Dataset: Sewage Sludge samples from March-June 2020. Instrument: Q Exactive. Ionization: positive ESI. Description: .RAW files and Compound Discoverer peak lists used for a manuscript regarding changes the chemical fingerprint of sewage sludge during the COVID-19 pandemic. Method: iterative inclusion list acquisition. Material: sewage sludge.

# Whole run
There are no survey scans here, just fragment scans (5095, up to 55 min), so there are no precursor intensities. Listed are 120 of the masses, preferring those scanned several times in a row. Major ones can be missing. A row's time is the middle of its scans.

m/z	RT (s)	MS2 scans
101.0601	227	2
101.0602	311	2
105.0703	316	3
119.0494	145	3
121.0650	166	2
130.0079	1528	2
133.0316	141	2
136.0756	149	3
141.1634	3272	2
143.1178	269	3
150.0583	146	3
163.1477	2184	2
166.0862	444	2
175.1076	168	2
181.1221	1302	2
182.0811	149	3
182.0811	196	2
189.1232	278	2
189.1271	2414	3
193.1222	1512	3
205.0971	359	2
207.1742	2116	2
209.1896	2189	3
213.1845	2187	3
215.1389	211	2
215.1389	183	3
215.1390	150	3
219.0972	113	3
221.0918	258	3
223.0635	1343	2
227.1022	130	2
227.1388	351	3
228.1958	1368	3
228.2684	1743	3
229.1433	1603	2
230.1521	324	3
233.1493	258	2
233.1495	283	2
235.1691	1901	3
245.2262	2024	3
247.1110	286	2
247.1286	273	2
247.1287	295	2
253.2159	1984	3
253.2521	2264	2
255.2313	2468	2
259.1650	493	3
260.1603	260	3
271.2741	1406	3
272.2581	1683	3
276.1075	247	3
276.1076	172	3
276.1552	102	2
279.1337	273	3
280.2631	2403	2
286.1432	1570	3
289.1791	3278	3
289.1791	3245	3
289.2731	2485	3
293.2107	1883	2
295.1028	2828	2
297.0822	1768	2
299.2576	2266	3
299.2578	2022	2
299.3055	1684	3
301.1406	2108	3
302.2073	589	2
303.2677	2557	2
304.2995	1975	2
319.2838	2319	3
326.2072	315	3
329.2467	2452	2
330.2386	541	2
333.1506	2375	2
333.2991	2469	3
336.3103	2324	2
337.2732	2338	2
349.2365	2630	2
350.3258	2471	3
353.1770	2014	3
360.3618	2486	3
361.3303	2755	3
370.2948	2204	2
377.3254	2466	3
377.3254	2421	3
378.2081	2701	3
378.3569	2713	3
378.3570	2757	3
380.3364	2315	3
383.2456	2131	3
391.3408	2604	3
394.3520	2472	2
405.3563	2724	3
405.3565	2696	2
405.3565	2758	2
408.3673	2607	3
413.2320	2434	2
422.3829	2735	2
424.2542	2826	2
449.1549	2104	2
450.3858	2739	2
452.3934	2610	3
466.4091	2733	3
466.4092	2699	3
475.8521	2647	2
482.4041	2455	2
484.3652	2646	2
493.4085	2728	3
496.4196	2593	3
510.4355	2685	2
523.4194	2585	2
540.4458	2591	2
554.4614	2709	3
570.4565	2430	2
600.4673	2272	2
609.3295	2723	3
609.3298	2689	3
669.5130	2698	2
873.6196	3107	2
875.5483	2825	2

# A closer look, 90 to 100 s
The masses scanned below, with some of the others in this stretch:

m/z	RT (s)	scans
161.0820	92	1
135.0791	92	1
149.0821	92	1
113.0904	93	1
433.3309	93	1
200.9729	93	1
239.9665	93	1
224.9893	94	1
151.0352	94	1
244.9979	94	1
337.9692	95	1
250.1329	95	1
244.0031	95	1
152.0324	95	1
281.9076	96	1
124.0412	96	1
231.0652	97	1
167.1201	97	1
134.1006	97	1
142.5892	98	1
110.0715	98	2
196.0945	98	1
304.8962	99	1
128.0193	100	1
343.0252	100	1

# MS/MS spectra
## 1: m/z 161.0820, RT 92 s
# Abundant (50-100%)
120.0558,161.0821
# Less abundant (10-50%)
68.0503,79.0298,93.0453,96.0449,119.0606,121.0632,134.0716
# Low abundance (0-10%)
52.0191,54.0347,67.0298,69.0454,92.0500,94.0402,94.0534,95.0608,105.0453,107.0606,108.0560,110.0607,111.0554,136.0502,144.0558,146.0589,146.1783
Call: Assigned product ions: 120.0558 C6H6N3+, 119.0606 C7H7N2+, 93.0453 C5H5N2+, 68.0503 C4H6N+. Composition C8H9N4+; not identified further. (p = 1.00)

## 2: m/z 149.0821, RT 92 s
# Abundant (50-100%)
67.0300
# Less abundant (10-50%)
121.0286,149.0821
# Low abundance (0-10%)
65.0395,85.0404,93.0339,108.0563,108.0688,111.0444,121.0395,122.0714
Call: Composition C7H9N4+; not identified further. (p = 0.98).
Chance of each structure for C7H8N4 [M+H]+:
- (2,6-dimethylpyrimidin-4-yl)cyanamide, Cc1cc(NC#N)nc(C)n1 0.35
- 5,7-dimethyl-[1,2,4]triazolo[1,5-a]pyrimidine, Cc1cc(C)n2ncnc2n1 0.08
- (4,6-Dimethylpyrimidin-2-yl)cyanamide, Cc1cc(C)nc(NC#N)n1 0.06
- none of these 0.51

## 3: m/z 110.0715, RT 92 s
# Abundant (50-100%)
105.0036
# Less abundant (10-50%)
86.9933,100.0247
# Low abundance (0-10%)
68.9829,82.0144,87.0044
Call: Ion C5H8N3+, likely [M+H]+ of C5H7N3; structure open. Some main peaks are unassigned, so the spectrum may be mixed.

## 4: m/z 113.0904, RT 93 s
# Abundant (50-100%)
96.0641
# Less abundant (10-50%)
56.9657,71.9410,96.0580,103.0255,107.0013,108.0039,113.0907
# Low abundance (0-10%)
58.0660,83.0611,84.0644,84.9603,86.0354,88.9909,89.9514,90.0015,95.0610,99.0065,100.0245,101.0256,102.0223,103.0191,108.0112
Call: Mass differences fit NH3 to 96.0641. Ion formula probably C5H10N3+. What was isolated is the M+1 isotope of that ion.

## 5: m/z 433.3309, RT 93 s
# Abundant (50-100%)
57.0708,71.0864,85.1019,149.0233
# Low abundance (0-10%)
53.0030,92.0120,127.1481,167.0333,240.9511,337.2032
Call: Assigned ions: 149.0233 C8H5O3+, 85.1019 C6H13+, 71.0864 C5H11+, 57.0708 C4H9+. Ion C27H45O4+, likely [M+H]+ of C27H44O4; structure open. (p = 0.92). Likely class: Benzene and substituted derivatives.
Chance of each structure for C27H44O4 [M+H]+:
- CC(C)CCCCCCCOC(=O)c1ccccc1C(=O)OCCCCCCC(C)C 0.14
- 2-O-decyl 1-O-nonyl benzene-1,2-dicarboxylate, CCCCCCCCCCOC(=O)c1ccccc1C(=O)OCCCCCCCCC 0.09
- none of these 0.77

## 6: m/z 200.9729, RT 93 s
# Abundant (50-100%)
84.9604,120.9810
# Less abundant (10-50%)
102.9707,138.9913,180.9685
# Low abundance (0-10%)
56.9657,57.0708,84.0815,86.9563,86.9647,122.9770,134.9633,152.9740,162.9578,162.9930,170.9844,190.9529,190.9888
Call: Reads as inorganic or metal-containing ion. (p = 0.80)

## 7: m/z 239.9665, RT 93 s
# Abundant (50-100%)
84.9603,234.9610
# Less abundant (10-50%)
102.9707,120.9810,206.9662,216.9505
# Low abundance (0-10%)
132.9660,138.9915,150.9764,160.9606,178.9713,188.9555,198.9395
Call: Reads as inorganic or metal-containing ion. (p = 0.80)

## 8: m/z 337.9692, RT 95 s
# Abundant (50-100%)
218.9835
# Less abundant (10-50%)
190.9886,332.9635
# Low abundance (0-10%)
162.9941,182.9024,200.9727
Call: Reads as inorganic or metal-containing ion. (p = 0.80)

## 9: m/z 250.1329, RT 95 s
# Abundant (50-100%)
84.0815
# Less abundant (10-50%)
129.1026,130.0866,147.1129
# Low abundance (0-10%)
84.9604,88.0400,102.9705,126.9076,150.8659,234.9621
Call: Small ions: 147.1129 C6H15N2O2+, 130.0866 C6H12NO2+, 129.1026 C6H13N2O+, 88.0400 C3H6NO2+, 84.0815 C5H10N+. Often a marker: 84.0815 (lysine or pipecolate immonium); isomers are possible.

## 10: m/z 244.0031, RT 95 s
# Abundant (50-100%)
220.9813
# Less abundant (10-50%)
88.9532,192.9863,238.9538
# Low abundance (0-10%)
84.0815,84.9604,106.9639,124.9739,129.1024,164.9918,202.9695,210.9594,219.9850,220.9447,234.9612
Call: Reads as inorganic or metal-containing ion. (p = 0.80)

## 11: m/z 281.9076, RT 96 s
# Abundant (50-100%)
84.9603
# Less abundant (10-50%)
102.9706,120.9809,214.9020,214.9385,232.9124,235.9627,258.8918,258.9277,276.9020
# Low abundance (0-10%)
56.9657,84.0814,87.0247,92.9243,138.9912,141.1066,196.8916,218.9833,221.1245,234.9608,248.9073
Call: Reads as inorganic or metal-containing ion. (p = 0.80)

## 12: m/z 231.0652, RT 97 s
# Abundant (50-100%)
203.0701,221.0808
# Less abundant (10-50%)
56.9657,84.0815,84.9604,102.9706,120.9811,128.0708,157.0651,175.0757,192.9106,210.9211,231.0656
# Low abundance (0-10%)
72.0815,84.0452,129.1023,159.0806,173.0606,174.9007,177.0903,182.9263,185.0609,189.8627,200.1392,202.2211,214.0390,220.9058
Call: Mass differences fit CO to 203.0701, C2H2O3 to 157.0651. Small ions: 128.0708 C6H10NO2+, 84.0815 C5H10N+, 72.0815 C4H10N+. Often a marker: 84.0815 (lysine or pipecolate immonium); isomers are possible.

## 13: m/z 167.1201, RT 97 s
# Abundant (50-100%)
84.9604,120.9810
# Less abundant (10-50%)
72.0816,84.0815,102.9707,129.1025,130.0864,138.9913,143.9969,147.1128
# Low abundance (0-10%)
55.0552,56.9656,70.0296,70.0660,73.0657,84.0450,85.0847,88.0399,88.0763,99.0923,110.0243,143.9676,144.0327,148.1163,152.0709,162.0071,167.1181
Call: Small ions: 147.1128 C6H15N2O2+, 84.0815 C5H10N+. Often a marker: 84.0815 (lysine or pipecolate immonium); isomers are possible.

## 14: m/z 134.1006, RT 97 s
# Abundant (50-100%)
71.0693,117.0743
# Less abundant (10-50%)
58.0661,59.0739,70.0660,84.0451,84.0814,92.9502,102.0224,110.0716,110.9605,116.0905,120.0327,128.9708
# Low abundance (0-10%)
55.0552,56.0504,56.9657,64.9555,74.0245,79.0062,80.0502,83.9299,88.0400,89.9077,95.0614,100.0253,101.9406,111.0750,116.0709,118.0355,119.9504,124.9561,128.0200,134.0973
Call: Mass differences fit NH3 to 117.0743, H2O to 116.0905. Ion formula probably C5H13N2O2+. What was isolated is the M+1 isotope of that ion.

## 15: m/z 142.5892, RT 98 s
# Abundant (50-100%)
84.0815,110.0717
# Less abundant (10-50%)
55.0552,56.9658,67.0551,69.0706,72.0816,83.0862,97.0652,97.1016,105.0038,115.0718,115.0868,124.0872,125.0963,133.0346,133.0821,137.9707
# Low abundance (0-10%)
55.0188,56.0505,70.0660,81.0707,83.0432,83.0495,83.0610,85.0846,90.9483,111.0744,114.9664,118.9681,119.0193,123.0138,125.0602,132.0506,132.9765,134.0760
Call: Unassigned.

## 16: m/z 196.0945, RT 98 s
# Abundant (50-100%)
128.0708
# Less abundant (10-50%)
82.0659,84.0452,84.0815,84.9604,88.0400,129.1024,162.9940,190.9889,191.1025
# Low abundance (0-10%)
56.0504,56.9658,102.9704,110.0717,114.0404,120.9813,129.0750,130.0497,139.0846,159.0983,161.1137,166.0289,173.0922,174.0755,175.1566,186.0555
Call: Small ions: 129.1024 C6H13N2O+, 128.0708 C6H10NO2+, 88.0400 C3H6NO2+, 84.0815 C5H10N+, 84.0452 C4H6NO+. Often a marker: 84.0815 (lysine or pipecolate immonium), 84.0452 (glutamate or glutamine fragment); isomers are possible.

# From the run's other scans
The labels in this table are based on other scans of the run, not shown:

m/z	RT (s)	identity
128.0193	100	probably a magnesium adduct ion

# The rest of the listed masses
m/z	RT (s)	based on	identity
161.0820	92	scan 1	C8H9N4+
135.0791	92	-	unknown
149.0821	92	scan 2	C7H9N4+
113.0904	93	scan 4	perhaps an isotope peak of C5H10N3+
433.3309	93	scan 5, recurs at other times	probably C27H44O4 [M+H]+ (perhaps background, or a peak's tail)
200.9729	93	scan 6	probably an inorganic or metal-containing ion
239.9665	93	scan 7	probably an inorganic or metal-containing ion
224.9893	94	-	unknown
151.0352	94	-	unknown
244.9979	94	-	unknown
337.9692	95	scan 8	probably an inorganic or metal-containing ion
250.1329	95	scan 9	unknown
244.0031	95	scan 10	probably an inorganic or metal-containing ion
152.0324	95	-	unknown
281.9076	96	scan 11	probably an inorganic or metal-containing ion
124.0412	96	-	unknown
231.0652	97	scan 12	unknown
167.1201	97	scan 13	unknown
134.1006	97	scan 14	perhaps an isotope peak of C5H13N2O2+
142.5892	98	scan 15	unknown
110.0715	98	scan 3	probably C5H7N3 [M+H]+ (the spectrum may be mixed)
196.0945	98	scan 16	unknown
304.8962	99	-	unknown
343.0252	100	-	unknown